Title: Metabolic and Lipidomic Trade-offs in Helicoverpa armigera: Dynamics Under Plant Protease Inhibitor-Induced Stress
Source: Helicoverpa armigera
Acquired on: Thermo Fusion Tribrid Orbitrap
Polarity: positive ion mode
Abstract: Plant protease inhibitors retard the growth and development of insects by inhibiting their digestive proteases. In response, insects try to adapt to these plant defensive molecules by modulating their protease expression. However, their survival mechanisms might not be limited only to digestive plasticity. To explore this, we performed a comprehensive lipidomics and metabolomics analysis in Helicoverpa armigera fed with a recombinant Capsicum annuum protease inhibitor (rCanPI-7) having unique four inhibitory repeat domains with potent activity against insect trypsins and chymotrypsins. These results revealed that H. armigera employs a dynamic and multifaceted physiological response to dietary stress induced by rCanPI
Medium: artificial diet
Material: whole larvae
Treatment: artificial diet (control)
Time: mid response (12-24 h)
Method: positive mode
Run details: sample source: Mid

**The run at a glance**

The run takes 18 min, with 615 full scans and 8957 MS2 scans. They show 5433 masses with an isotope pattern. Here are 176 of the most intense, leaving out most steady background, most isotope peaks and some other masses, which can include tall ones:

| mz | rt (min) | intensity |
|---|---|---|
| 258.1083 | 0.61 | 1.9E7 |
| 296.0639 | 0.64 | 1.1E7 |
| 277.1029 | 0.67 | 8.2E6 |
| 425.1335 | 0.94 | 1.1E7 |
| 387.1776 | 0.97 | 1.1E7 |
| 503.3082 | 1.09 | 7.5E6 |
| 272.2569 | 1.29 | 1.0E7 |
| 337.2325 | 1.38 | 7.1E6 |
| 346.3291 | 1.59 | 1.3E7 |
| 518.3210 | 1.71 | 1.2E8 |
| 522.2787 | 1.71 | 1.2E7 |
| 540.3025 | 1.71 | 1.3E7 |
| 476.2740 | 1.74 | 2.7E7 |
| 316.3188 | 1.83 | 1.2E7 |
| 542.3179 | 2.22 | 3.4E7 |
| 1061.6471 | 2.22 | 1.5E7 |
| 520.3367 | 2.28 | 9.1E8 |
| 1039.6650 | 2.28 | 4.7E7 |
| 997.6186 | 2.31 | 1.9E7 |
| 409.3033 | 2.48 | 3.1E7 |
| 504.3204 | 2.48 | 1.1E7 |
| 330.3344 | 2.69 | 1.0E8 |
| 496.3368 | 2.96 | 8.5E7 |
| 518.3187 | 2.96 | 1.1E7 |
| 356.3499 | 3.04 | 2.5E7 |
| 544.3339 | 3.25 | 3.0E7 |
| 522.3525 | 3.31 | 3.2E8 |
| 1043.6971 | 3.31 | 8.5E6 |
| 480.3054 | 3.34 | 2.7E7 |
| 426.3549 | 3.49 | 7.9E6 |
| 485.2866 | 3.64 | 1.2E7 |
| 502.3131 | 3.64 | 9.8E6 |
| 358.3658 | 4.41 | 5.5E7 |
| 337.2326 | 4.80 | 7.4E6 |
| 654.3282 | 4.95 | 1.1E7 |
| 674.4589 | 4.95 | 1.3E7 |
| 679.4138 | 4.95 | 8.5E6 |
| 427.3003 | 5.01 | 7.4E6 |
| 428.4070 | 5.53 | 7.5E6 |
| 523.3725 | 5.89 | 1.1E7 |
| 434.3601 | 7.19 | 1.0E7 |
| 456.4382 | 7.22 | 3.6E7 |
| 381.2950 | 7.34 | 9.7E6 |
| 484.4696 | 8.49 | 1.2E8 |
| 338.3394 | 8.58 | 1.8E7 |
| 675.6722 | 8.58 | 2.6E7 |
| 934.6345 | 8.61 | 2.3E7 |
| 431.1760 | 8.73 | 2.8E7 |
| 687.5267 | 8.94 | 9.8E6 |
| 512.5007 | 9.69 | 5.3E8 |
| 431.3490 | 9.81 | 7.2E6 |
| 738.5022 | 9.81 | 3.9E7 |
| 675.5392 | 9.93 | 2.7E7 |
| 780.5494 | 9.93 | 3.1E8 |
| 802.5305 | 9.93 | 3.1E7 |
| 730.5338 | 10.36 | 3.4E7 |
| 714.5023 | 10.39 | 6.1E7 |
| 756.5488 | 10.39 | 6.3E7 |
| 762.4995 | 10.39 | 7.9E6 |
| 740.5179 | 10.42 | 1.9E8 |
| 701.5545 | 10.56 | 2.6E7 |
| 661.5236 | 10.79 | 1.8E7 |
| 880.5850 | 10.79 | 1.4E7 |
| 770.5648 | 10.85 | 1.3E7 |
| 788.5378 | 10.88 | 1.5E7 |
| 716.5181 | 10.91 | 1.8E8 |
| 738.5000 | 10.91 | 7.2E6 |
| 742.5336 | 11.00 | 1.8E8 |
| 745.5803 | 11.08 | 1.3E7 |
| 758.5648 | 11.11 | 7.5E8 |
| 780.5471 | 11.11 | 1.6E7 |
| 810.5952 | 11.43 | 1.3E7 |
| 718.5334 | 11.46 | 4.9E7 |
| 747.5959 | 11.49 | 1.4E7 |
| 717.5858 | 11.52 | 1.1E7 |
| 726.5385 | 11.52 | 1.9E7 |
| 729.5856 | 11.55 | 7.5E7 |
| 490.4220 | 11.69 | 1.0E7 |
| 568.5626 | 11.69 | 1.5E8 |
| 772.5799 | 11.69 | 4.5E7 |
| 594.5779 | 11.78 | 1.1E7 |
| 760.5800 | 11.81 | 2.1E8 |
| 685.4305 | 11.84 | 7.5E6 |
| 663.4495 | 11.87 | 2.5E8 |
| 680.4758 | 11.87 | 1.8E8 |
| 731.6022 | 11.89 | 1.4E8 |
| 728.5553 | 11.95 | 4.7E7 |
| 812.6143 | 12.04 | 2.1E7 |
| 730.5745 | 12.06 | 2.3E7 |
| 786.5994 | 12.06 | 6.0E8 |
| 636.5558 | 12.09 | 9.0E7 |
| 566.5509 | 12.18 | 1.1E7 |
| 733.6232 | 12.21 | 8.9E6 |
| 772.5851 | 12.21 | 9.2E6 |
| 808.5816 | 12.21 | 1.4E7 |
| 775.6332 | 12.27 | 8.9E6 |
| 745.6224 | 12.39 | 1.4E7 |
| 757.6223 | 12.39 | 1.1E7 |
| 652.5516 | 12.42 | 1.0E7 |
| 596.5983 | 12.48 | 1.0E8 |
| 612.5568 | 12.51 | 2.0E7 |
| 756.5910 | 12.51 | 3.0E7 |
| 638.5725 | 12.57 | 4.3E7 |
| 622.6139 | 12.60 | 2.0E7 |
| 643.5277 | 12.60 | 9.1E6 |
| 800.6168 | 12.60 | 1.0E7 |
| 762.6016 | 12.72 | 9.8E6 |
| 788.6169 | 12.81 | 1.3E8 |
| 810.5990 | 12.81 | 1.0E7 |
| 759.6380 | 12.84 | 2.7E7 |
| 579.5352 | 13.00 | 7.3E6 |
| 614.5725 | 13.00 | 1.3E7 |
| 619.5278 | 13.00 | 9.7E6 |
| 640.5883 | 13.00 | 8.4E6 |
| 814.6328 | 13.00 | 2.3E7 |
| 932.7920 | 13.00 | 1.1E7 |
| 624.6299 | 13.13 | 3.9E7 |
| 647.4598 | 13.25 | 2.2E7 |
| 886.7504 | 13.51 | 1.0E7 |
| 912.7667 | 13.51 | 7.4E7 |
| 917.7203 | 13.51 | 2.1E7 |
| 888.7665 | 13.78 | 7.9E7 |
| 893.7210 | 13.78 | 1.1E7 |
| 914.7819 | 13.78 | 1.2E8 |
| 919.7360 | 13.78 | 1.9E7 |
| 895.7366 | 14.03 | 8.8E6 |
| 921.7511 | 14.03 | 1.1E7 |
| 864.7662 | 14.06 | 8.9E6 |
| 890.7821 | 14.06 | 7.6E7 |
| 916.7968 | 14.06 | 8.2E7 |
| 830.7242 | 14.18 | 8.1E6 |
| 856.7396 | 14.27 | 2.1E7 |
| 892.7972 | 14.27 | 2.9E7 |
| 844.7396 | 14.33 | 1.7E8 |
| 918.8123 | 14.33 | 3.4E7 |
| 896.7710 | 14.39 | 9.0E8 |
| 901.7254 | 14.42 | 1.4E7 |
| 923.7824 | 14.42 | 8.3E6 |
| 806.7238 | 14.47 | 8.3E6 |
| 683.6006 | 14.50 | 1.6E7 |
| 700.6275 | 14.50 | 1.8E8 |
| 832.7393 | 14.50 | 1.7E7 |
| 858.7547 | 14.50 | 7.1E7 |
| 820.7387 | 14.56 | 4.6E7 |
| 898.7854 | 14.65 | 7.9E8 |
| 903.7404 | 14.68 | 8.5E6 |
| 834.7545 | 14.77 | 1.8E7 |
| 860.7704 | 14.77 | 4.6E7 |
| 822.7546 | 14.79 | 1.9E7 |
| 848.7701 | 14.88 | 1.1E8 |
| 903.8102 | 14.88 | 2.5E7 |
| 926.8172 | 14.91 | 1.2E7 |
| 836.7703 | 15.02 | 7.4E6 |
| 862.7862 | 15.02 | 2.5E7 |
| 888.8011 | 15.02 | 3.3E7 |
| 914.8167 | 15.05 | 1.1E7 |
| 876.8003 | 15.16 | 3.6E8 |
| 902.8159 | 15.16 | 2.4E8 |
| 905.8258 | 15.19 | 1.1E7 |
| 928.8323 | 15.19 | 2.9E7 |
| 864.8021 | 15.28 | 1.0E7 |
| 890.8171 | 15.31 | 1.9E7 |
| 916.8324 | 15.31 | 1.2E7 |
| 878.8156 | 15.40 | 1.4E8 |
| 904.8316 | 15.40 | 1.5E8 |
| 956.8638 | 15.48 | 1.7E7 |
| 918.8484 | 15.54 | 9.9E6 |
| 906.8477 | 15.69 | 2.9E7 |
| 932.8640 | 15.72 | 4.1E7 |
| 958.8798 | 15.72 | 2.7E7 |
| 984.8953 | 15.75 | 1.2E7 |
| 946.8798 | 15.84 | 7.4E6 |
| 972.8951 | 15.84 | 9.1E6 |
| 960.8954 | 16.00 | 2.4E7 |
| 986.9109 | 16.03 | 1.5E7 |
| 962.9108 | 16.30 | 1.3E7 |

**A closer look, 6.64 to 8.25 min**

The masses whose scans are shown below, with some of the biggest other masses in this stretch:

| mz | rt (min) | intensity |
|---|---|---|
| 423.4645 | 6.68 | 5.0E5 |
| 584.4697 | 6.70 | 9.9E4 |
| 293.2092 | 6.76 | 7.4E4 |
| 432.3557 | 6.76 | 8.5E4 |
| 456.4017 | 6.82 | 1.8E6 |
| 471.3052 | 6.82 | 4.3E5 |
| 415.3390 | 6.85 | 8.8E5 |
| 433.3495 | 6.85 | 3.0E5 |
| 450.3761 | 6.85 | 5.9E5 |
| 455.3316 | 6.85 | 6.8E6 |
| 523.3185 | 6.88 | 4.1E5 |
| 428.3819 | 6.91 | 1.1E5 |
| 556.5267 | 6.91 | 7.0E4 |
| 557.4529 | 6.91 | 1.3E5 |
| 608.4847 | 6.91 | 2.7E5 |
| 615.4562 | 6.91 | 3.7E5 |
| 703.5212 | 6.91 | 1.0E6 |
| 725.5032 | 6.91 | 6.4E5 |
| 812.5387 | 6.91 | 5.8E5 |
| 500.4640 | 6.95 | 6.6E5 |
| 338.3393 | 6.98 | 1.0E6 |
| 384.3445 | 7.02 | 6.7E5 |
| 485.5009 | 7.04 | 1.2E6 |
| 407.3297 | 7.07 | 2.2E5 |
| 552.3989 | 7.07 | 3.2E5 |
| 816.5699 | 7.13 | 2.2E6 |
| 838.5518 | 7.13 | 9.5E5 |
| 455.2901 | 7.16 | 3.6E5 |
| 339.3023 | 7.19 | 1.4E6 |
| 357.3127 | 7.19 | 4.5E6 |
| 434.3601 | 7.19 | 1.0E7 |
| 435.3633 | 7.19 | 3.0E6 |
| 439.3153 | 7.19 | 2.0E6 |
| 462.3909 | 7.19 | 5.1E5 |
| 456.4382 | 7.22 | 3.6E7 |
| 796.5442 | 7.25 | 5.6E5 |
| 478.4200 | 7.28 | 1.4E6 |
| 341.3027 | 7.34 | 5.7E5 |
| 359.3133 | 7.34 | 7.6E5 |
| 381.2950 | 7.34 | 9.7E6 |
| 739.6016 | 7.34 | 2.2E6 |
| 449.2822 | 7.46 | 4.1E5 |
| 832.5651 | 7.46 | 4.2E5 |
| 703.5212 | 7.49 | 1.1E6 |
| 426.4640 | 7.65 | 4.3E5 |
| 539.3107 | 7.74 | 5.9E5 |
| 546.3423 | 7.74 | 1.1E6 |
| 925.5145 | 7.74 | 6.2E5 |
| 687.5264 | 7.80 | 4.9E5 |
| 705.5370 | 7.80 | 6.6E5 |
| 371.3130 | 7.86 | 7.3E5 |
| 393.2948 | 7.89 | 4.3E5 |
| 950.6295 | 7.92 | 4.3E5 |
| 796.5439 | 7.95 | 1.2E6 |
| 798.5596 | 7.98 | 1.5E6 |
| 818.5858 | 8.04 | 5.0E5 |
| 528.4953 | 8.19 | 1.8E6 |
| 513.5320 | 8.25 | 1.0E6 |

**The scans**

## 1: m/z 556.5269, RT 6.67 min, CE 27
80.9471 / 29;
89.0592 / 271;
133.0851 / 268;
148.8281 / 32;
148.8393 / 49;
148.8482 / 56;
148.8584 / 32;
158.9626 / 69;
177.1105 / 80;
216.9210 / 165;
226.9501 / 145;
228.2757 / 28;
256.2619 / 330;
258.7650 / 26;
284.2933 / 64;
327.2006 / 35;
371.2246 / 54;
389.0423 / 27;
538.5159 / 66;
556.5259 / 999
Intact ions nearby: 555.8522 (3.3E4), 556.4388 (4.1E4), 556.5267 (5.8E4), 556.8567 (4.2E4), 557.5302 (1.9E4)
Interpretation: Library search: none. No confident formula. Fragments with one fitting formula: 89.0592 C4H9O2+. Commonly read as 89.0592 (polyethylene glycol unit), though other structures fit. The spectrum may be mixed.

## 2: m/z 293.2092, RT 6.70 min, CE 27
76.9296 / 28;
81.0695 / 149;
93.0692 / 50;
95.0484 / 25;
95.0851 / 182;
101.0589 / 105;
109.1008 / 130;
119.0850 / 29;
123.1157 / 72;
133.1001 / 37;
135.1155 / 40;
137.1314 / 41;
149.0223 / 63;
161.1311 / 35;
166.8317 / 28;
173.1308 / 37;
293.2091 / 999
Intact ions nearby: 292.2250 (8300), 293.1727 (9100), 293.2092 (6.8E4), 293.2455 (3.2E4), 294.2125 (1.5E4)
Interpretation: Ion formula probably C18H29O3+.
Annotated peaks: 293.2091 C18H29O3+ (precursor); 173.1308 C13H17+ (loss of C5H12O3); 161.1311 C12H17+ (loss of C6H12O3); 137.1314 C10H17+ (loss of C8H12O3); 135.1155 C10H15+ (loss of C8H14O3); 133.1001 C10H13+ (loss of C8H16O3); 123.1157 C9H15+ (loss of C9H14O3); 119.0850 C9H11+ (loss of C9H18O3); 109.1008 C8H13+ (loss of C10H16O3); 101.0589 C5H9O2+ (loss of C13H20O); 95.0851 C7H11+ (loss of C11H18O3); 95.0484 C6H7O+ (loss of C12H22O2); 93.0692 C7H9+; 81.0695 C6H9+

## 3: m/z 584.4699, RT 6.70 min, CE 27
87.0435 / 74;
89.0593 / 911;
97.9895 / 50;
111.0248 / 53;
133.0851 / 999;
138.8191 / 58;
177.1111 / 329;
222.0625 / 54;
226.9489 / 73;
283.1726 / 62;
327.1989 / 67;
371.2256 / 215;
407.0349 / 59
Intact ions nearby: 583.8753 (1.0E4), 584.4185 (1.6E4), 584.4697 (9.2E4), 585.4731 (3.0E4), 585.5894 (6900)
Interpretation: Tentatively CCCCCCCCCCCCCCOCCOCCOCCOCCOCCOCCOCCOCCO or a related isomer (C30H62O9, [M+NH4]+).
Structure candidates for C30H62O9 [M+NH4]+, most likely first: CCCCCCCCCCCCCCOCCOCCOCCOCCOCCOCCOCCOCCO: 0.36; not listed: 0.64
Annotated peaks: 371.2256 C16H35O9+; 327.1989 C14H31O8+; 283.1726 C12H27O7+; 177.1111 C8H17O4+; 133.0851 C6H13O3+; 89.0593 C4H9O2+; 87.0435 C4H7O2+

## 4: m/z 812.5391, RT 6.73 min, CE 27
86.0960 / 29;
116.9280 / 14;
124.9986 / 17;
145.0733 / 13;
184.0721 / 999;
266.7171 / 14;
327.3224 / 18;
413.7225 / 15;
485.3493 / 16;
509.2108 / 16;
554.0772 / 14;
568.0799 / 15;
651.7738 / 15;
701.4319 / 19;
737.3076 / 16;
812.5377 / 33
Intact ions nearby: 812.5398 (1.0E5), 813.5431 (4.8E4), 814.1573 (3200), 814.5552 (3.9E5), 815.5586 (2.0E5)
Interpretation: Ion formula C44H79NO10P+; adduct and structure open. This scan alone may not settle the call.
Annotated peaks: 812.5377 C44H79NO10P+ (precursor); 184.0721 C5H15NO4P+

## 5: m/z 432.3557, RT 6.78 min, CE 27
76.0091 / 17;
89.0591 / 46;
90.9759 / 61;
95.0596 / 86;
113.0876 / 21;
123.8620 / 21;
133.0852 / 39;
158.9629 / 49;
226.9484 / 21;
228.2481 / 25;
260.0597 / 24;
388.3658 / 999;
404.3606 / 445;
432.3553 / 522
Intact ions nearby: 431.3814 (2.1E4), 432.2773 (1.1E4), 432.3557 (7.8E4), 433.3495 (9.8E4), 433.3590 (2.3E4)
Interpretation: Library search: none. Candidate ion formulas, none certain: C26H46N3O2+, score 0.32. Losses from the precursor: CO to 404.3606, CO2 to 388.3658.

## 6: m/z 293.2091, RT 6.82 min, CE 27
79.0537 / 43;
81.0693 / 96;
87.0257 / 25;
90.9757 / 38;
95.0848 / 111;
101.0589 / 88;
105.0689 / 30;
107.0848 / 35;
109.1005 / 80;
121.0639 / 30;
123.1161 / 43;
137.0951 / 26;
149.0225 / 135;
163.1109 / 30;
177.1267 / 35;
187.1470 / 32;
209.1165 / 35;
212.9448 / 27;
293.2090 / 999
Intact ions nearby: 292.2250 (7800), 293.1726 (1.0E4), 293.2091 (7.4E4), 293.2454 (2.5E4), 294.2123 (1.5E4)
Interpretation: Ion formula C18H29O3+; adduct and structure open. This scan alone may not settle the call.
Annotated peaks: 293.2090 C18H29O3+ (precursor); 209.1165 C12H17O3+ (loss of C6H12); 187.1470 C14H19+ (loss of C4H10O3); 177.1267 C12H17O+ (loss of C6H12O2); 163.1109 C11H15O+ (loss of C7H14O2); 137.0951 C9H13O+ (loss of C9H16O2); 123.1161 C9H15+ (loss of C9H14O3); 121.0639 C8H9O+ (loss of C10H20O2); 109.1005 C8H13+ (loss of C10H16O3); 107.0848 C8H11+ (loss of C10H18O3); 105.0689 C8H9+ (loss of C10H20O3); 101.0589 C5H9O2+ (loss of C13H20O); 95.0848 C7H11+ (loss of C11H18O3); 81.0693 C6H9+; 79.0537 C6H7+

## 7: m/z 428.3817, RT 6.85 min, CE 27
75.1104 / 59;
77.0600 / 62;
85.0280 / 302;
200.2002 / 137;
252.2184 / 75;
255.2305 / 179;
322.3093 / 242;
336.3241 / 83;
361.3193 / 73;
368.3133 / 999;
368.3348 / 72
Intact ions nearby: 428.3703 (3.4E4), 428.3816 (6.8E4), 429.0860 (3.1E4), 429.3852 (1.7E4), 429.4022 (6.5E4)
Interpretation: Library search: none. Candidate ion formulas, none certain: C24H50N3O3+, score 0.27. Fragments with one fitting formula: 77.0600 C3H9O2+.

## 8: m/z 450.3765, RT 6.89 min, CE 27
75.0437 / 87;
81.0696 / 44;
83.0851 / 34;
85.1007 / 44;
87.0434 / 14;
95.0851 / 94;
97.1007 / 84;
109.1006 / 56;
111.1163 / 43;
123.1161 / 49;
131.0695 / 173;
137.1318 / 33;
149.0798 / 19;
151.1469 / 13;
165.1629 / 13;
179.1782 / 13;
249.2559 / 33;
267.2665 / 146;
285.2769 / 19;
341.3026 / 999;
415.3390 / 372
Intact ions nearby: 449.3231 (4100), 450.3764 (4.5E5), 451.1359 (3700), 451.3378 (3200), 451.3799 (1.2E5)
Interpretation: Likely formula C24H48O6 ([M+NH4]+, ion C24H52NO6+).
Structure candidates for C24H48O6 [M+NH4]+, most likely first: 3-(2,3-Dihydroxypropoxy)-2-hydroxypropyl stearate, CCCCCCCCCCCCCCCCCC(=O)OCC(O)COCC(O)CO: 0.49; CCCCCCCCCCCCCCCCCC(=O)OC(CO)COCC(O)CO: 0.09; CC(C)CCCCCCCCCCCCCCC(=O)OCC(O)COCC(O)CO: 0.07; [2-(2,3-dihydroxypropoxy)-3-hydroxypropyl] octadecanoate, CCCCCCCCCCCCCCCCCC(=O)OCC(CO)OCC(O)CO: 0.04; not listed: 0.31
Annotated peaks: 415.3390 C24H47O5+ (loss of H2O + NH3); 341.3026 C21H41O3+; 131.0695 C6H11O3+; 123.1161 C9H15+; 111.1163 C8H15+; 109.1006 C8H13+; 97.1007 C7H13+; 95.0851 C7H11+; 85.1007 C6H13+; 81.0696 C6H9+; 75.0437 C3H7O2+

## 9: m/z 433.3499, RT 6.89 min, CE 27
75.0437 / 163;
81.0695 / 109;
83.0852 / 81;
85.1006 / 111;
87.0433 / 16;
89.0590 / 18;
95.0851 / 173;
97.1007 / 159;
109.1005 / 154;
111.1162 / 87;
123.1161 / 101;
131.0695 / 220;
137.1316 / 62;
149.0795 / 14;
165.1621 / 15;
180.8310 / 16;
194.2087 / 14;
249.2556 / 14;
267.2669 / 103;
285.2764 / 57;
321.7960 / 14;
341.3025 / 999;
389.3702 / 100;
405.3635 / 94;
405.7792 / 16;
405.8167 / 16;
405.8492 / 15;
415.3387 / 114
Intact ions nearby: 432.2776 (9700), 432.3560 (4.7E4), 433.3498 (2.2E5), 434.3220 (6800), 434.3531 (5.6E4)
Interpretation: Comes out with scan 8, and together they fit one molecule, C24H48O6, as [M+NH4]+ there and [M+H]+ here. Tentatively 3-(2,3-Dihydroxypropoxy)-2-hydroxypropyl stearate, CCCCCCCCCCCCCCCCCC(=O)OCC(O)COCC(O)CO or a related isomer (C24H48O6, [M+H]+). Likely class: Glycerolipids.
Annotated peaks: 415.3387 C24H47O5+ (loss of H2O); 341.3025 C21H41O3+ (loss of C3H8O3); 285.2764 C18H37O2+ (loss of C6H12O4); 267.2669 C18H35O+ (loss of C6H14O5); 137.1316 C10H17+; 131.0695 C6H11O3+; 123.1161 C9H15+; 111.1162 C8H15+; 109.1005 C8H13+; 97.1007 C7H13+; 95.0851 C7H11+; 85.1006 C6H13+; 83.0852 C6H11+; 81.0695 C6H9+; 75.0437 C3H7O2+

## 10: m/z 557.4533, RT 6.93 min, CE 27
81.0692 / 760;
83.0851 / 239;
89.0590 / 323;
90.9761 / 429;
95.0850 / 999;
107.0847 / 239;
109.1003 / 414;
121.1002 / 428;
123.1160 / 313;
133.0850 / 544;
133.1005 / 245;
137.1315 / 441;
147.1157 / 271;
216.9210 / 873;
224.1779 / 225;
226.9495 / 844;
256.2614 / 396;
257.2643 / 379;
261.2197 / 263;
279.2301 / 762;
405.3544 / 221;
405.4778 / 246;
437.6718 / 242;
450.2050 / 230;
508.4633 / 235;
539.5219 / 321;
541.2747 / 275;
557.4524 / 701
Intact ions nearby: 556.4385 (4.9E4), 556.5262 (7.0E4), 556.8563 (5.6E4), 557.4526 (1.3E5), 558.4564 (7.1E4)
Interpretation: Ion formula C36H61O4+; adduct and structure open. Likely class: Fatty Acyls.
Annotated peaks: 557.4524 C36H61O4+ (precursor); 279.2301 C18H31O2+; 261.2197 C18H29O+; 147.1157 C11H15+; 137.1315 C10H17+; 133.1005 C10H13+; 123.1160 C9H15+; 121.1002 C9H13+; 109.1003 C8H13+; 107.0847 C8H11+; 95.0850 C7H11+; 83.0851 C6H11+; 81.0692 C6H9+

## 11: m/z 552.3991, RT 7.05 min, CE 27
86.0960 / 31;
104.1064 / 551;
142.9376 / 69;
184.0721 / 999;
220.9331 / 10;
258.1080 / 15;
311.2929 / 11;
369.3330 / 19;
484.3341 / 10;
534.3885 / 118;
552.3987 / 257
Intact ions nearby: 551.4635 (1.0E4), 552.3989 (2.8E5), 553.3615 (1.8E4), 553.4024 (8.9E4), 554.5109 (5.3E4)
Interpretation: lysophosphatidylcholine; LPC 20:0; C28H58NO7P; [M+H]+.
Annotated peaks: 552.3987 C28H59NO7P+ (precursor); 534.3885 C28H57NO6P+ (loss of H2O); 184.0721 C5H15NO4P+; 104.1064 C5H14NO+

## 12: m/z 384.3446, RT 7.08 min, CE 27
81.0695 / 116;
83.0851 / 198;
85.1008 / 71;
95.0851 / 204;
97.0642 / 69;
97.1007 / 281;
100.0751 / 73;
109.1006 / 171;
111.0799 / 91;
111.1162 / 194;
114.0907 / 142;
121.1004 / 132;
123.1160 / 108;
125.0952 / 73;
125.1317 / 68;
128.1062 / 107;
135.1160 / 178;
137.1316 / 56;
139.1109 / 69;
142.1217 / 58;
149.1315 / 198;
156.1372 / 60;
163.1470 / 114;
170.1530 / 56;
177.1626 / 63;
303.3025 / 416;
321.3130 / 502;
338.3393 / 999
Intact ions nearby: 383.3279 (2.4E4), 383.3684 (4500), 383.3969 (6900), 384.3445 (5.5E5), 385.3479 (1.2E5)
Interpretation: Likely formula C23H45NO3 ([M+H]+, ion C23H46NO3+).
Structure candidates for C23H45NO3 [M+H]+, most likely first: 23-amino-23-oxotricosanoic acid, NC(=O)CCCCCCCCCCCCCCCCCCCCCC(=O)O: 0.13; not listed: 0.87
Annotated peaks: 338.3393 C22H44NO+ (loss of CH2O2); 321.3130 C22H41O+ (loss of CH5NO2); 303.3025 C22H39+; 177.1626 C13H21+; 170.1530 C10H20NO+; 163.1470 C12H19+; 156.1372 C9H18NO+; 149.1315 C11H17+; 142.1217 C8H16NO+; 139.1109 C9H15O+; 137.1316 C10H17+; 135.1160 C10H15+; 128.1062 C7H14NO+; 125.1317 C9H17+; 125.0952 C8H13O+; 123.1160 C9H15+; 121.1004 C9H13+; 114.0907 C6H12NO+; 111.1162 C8H15+; 111.0799 C7H11O+; 109.1006 C8H13+; 100.0751 C5H10NO+; 97.1007 C7H13+; 97.0642 C6H9O+; 95.0851 C7H11+; 85.1008 C6H13+; 83.0851 C6H11+; 81.0695 C6H9+

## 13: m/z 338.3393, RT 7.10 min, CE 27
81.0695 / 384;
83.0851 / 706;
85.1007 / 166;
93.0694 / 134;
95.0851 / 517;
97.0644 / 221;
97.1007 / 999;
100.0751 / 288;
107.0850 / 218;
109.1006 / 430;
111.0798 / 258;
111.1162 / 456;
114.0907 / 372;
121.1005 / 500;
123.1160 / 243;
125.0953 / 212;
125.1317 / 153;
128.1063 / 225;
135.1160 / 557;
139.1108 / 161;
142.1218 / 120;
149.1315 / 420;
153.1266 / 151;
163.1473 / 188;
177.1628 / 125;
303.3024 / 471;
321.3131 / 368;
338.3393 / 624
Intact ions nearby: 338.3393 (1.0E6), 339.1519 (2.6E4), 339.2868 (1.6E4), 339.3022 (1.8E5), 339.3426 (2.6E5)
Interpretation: Ion formula C22H44NO+; adduct and structure open. Likely class: Fatty Acyls. May be an in-source fragment.
Annotated peaks: 338.3393 C22H44NO+ (precursor); 321.3131 C22H41O+ (loss of NH3); 303.3024 C22H39+ (loss of H2O + NH3); 177.1628 C13H21+; 163.1473 C12H19+; 153.1266 C10H17O+ (loss of C12H27N); 149.1315 C11H17+; 142.1218 C8H16NO+ (loss of C14H28); 139.1108 C9H15O+ (loss of C13H29N); 135.1160 C10H15+; 128.1063 C7H14NO+; 125.1317 C9H17+; 125.0953 C8H13O+; 123.1160 C9H15+; 121.1005 C9H13+; 114.0907 C6H12NO+; 111.1162 C8H15+; 111.0798 C7H11O+; 109.1006 C8H13+; 107.0850 C8H11+; 100.0751 C5H10NO+; 97.1007 C7H13+; 97.0644 C6H9O+; 95.0851 C7H11+; 93.0694 C7H9+; 85.1007 C6H13+; 83.0851 C6H11+; 81.0695 C6H9+

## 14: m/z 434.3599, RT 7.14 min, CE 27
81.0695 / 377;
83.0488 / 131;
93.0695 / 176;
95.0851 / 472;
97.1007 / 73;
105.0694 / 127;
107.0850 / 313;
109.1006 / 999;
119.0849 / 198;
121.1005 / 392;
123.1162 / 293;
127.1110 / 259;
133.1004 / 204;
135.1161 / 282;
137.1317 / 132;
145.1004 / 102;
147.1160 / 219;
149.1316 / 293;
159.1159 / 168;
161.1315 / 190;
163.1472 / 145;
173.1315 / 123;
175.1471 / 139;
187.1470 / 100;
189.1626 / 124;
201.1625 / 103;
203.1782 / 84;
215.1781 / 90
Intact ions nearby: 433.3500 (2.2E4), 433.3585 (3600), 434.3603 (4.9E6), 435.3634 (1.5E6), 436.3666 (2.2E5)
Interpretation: Likely formula C27H44O3 ([M+NH4]+, ion C27H48NO3+). Likely class: Prenol lipids.
Structure candidates for C27H44O3 [M+NH4]+, most likely first: Secalciferol, C=C1CCC(O)CC1=CC=C1CCCC2(C)C1CCC2C(C)CCC(O)C(C)(C)O: 0.11; not listed: 0.89
Annotated peaks: 215.1781 C16H23+; 203.1782 C15H23+; 201.1625 C15H21+; 189.1626 C14H21+; 187.1470 C14H19+; 175.1471 C13H19+; 173.1315 C13H17+; 163.1472 C12H19+; 161.1315 C12H17+; 159.1159 C12H15+; 149.1316 C11H17+; 147.1160 C11H15+; 145.1004 C11H13+; 137.1317 C10H17+; 135.1161 C10H15+; 133.1004 C10H13+; 127.1110 C8H15O+; 123.1162 C9H15+; 121.1005 C9H13+; 119.0849 C9H11+; 109.1006 C8H13+; 107.0850 C8H11+; 105.0694 C8H9+; 97.1007 C7H13+; 95.0851 C7H11+; 93.0695 C7H9+; 83.0488 C5H7O+; 81.0695 C6H9+

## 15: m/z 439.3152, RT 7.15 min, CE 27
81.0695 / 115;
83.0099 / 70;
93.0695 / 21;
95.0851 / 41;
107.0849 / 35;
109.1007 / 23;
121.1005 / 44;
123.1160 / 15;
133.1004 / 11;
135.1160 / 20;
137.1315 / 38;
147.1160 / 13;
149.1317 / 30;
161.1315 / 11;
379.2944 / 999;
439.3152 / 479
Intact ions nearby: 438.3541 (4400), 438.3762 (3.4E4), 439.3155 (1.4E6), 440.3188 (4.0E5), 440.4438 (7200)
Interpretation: Comes out with scan 14, and the two masses fit one molecule, C27H44O3, as [M+NH4]+ there and [M+Na]+ here. That would make the ion C27H44NaO3+.
Structure candidates for C27H44O3 [M+Na]+, most likely first: CC(=O)OCC=C(C)CCC=C(C)CCC(=O)C(C)CCC=C(C)CCC=C(C)C: 0.20; CC(=O)OCC=C(C)CCC=C(C)C(O)CC=C(C)CCC=C(C)CCC=C(C)C: 0.05; not listed: 0.75
Annotated peaks: 439.3152 C27H44NaO3+ (precursor); 379.2944 C25H40NaO+ (loss of C2H4O2); 121.1005 C9H13+; 95.0851 C7H11+; 83.0099 C2H4NaO2+; 81.0695 C6H9+

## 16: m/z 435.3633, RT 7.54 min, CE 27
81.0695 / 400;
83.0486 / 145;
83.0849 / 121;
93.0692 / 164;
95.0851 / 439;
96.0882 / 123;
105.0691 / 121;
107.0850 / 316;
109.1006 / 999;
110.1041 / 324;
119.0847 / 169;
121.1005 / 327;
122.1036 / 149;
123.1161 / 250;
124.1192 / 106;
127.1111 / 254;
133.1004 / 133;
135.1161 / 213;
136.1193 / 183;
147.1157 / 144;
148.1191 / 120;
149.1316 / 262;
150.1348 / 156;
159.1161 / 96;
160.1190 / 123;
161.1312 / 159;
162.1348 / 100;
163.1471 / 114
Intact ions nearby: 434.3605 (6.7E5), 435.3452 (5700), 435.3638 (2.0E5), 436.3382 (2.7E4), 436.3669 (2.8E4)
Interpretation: Likely formula C27H44O3 ([M+NH4]+, ion C27H48NO3+). What was isolated is the M+1 isotope of that ion.

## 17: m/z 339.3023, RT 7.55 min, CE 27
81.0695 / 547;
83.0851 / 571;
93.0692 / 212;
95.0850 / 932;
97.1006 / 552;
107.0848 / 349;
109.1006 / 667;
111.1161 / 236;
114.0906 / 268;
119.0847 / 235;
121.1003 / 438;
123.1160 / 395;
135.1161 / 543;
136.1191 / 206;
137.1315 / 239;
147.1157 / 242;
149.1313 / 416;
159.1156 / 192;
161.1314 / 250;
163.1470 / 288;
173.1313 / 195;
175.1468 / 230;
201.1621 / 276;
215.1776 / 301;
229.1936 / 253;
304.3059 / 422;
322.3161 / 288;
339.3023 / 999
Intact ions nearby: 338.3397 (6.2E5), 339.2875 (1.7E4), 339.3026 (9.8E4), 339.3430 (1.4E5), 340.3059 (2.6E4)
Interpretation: Ion formula probably C25H39+. The spectrum may be mixed.
Structure candidates for C25H42O2 [M+H-2H2O]+, most likely first: CC(=CCCC(C)C1CCC2(C)CC3(O)C(C)CCC3C(C)=CCC12)CO: 0.11; CC(=CCCC(C)C1(O)CCC(C)=CCC=C(C)CCC=C(C)CC1)CO: 0.04; not listed: 0.85
Annotated peaks: 339.3023 C25H39+ (precursor); 229.1936 C17H25+ (loss of C8H14); 215.1776 C16H23+ (loss of C9H16); 201.1621 C15H21+ (loss of C10H18); 175.1468 C13H19+ (loss of C12H20); 173.1313 C13H17+ (loss of C12H22); 163.1470 C12H19+ (loss of C13H20); 161.1314 C12H17+ (loss of C13H22); 159.1156 C12H15+ (loss of C13H24); 149.1313 C11H17+ (loss of C14H22); 147.1157 C11H15+ (loss of C14H24); 137.1315 C10H17+; 135.1161 C10H15+; 123.1160 C9H15+; 121.1003 C9H13+; 119.0847 C9H11+; 111.1161 C8H15+; 109.1006 C8H13+; 107.0848 C8H11+; 97.1006 C7H13+; 95.0850 C7H11+; 93.0692 C7H9+; 83.0851 C6H11+; 81.0695 C6H9+

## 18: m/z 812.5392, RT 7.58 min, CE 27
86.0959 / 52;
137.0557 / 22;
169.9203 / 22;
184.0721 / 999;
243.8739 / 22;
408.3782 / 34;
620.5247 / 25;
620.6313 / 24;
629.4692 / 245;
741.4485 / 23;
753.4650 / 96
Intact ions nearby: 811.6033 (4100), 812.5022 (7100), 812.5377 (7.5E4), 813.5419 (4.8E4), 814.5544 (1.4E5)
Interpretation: Likely formula C44H78NO10P ([M+H]+, ion C44H79NO10P+). Likely class: Glycerophospholipids. This scan alone may not settle the call.
Annotated peaks: 753.4650 C41H70O10P+ (loss of C3H9N); 184.0721 C5H15NO4P+; 86.0959 C5H12N+

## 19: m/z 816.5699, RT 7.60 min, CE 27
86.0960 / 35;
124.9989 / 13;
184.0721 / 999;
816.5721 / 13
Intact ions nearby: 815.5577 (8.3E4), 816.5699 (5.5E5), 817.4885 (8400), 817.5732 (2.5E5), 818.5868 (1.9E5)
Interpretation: Likely the lipid PC 36:3;O2 (C44H82NO10P, [M+H]+).
Annotated peaks: 816.5721 C44H83NO10P+ (precursor); 184.0721 C5H15NO4P+

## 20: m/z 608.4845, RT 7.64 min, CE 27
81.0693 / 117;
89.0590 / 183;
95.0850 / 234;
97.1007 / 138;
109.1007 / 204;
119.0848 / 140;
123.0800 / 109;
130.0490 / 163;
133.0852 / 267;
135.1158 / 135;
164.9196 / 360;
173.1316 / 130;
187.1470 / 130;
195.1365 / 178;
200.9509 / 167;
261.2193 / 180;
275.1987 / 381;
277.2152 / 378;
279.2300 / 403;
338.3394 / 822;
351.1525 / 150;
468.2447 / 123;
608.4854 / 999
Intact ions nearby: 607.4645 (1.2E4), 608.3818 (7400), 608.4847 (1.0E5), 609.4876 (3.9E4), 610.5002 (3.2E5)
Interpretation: Ion formula probably C36H66NO6+. This scan alone may not settle the call.
Annotated peaks: 608.4854 C36H66NO6+ (precursor); 338.3394 C22H44NO+; 279.2300 C18H31O2+; 277.2152 C18H29O2+; 275.1987 C18H27O2+; 261.2193 C18H29O+; 195.1365 C12H19O2+; 187.1470 C14H19+; 173.1316 C13H17+; 135.1158 C10H15+; 123.0800 C8H11O+; 119.0848 C9H11+; 109.1007 C8H13+; 97.1007 C7H13+; 95.0850 C7H11+; 81.0693 C6H9+

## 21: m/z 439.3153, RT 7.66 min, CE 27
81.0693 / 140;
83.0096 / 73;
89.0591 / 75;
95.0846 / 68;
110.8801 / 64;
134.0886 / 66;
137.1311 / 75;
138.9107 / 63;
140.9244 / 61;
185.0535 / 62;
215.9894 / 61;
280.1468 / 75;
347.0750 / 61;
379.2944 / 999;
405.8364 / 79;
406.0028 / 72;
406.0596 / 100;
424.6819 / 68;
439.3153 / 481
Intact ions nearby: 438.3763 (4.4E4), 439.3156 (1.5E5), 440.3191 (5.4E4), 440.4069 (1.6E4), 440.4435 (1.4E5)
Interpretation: This mass peaks at the same time as that of scan 14, and the two masses fit one molecule, C27H44O3, as [M+NH4]+ there and [M+Na]+ here. That would make the ion C27H44NaO3+.
Annotated peaks: 439.3153 C27H44NaO3+ (precursor); 379.2944 C25H40NaO+ (loss of C2H4O2); 95.0846 C7H11+; 83.0096 C2H4NaO2+; 81.0693 C6H9+

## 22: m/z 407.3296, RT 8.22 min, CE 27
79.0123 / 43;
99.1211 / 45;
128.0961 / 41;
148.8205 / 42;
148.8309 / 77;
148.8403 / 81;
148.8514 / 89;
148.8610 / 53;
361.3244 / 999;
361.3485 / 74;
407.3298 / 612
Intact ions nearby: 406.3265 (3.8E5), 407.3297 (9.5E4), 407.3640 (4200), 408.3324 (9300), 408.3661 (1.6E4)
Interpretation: Ion formula probably C23H45NNaO3+. What was isolated is the M+1 isotope of that ion.

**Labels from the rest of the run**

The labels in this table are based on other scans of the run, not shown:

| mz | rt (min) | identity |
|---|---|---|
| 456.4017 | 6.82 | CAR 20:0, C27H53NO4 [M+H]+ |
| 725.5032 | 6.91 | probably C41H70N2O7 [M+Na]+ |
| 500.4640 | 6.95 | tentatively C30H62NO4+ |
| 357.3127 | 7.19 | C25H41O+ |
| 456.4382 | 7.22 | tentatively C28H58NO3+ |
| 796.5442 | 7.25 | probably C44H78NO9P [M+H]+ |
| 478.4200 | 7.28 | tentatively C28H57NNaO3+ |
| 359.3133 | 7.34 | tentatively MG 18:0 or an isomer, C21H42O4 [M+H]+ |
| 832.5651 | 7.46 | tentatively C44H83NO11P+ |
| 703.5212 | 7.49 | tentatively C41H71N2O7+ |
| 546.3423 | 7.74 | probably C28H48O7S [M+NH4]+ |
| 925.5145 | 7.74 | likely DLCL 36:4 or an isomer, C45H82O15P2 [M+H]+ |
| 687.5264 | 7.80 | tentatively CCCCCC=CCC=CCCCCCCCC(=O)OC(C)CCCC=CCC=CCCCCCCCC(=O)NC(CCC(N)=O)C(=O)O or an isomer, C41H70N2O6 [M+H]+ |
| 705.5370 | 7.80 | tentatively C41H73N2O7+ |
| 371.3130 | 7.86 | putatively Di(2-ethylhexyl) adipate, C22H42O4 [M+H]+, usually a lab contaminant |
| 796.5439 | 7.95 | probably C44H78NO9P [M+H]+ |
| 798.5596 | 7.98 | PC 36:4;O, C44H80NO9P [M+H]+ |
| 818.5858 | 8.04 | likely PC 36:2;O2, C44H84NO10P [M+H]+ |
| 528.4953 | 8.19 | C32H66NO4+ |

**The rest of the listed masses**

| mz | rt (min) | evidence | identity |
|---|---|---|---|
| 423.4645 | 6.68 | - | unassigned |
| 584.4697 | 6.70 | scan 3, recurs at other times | tentatively CCCCCCCCCCCCCCOCCOCCOCCOCCOCCOCCOCCOCCO or an isomer, C30H62O9 [M+NH4]+, usually a lab contaminant (perhaps background, or a peak's tail) |
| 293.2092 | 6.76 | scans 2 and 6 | tentatively C18H29O3+ |
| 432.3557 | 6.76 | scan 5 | unassigned |
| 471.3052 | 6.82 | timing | probably [M+K]+ of the molecule that gives 433.3495 (C24H48O6), usually a lab contaminant |
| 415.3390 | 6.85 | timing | probably [M+H-H2O]+ of the molecule that gives 433.3495 (C24H48O6), usually a lab contaminant |
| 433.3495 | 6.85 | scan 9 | tentatively 3-(2,3-Dihydroxypropoxy)-2-hydroxypropyl stearate or an isomer, C24H48O6 [M+H]+, usually a lab contaminant |
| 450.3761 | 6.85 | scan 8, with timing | probably [M+NH4]+ of the molecule that gives 433.3495 (C24H48O6), usually a lab contaminant |
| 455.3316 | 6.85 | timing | probably [M+Na]+ of the molecule that gives 433.3495 (C24H48O6), usually a lab contaminant |
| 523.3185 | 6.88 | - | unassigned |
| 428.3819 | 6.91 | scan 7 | unassigned |
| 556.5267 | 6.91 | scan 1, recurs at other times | unassigned (perhaps background, or a peak's tail) |
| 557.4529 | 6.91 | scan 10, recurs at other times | C36H61O4+ (perhaps background, or a peak's tail) |
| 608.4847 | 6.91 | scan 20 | tentatively C36H66NO6+ |
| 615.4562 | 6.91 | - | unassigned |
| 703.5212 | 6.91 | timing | probably [M+H]+ of the molecule that gives 725.5032 (C41H70N2O7) |
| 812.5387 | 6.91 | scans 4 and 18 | probably C44H78NO10P [M+H]+ |
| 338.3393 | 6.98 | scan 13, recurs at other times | C22H44NO+ (perhaps background, or a peak's tail) |
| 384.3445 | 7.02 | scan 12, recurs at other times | probably C23H45NO3 [M+H]+ (perhaps background, or a peak's tail) |
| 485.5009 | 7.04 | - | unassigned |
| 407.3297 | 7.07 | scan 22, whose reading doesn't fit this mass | unassigned |
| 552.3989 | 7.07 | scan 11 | LPC 20:0, C28H58NO7P [M+H]+ |
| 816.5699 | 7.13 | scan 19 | likely PC 36:3;O2, C44H82NO10P [M+H]+ |
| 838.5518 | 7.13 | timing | probably [M+Na]+ of the molecule that gives 816.5699 (likely PC 36:3;O2) |
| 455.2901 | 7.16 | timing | probably [M+K]+ of the molecule that gives 434.3601 (C27H44O3) |
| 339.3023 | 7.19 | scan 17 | tentatively C25H39+ (the spectrum may be mixed) |
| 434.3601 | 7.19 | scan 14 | probably C27H44O3 [M+NH4]+ |
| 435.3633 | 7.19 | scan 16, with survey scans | probably an isotope peak of 434.3601 |
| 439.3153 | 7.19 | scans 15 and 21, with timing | probably [M+Na]+ of the molecule that gives 434.3601 (C27H44O3) |
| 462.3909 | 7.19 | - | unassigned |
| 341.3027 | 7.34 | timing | probably [M+H-H2O]+ of the molecule that gives 359.3133 (tentatively MG 18:0 or an isomer) |
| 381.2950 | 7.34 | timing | probably [M+Na]+ of the molecule that gives 359.3133 (tentatively MG 18:0 or an isomer) |
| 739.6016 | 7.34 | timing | probably [2M+Na]+ of the molecule that gives 359.3133 (tentatively MG 18:0 or an isomer) |
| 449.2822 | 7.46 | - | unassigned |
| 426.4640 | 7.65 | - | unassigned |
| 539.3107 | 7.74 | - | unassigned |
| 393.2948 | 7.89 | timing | probably [M+Na]+ of the molecule that gives 371.3130 (putatively Di(2-ethylhexyl) adipate), usually a lab contaminant |
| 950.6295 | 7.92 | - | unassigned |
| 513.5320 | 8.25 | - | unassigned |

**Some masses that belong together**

- At 6.85 min, 5 masses probably come from one molecule, tentatively 3-(2,3-Dihydroxypropoxy)-2-hydroxypropyl stearate or an isomer (C24H48O6), usually a lab contaminant: 433.3495 [M+H]+, 455.3316 [M+Na]+, 450.3761 [M+NH4]+, 471.3052 [M+K]+ and 415.3390 [M+H-H2O]+.
- At 6.91 min, 2 masses probably come from one molecule, C41H70N2O7: 725.5032 [M+Na]+ and 703.5212 [M+H]+.
- At 7.13 min, 2 masses probably come from one molecule, likely PC 36:3;O2 (C44H82NO10P): 816.5699 [M+H]+ and 838.5518 [M+Na]+.
- At 7.19 min, 3 masses probably come from one molecule, C27H44O3: 434.3601 [M+NH4]+, 439.3153 [M+Na]+ and 455.2901 [M+K]+.
- At 7.34 min, 4 masses probably come from one molecule, tentatively MG 18:0 or an isomer (C21H42O4): 359.3133 [M+H]+, 381.2950 [M+Na]+, 341.3027 [M+H-H2O]+ and 739.6016 [2M+Na]+.
- At 7.86 min, 2 masses probably come from one molecule, putatively Di(2-ethylhexyl) adipate (C22H42O4), usually a lab contaminant: 371.3130 [M+H]+ and 393.2948 [M+Na]+.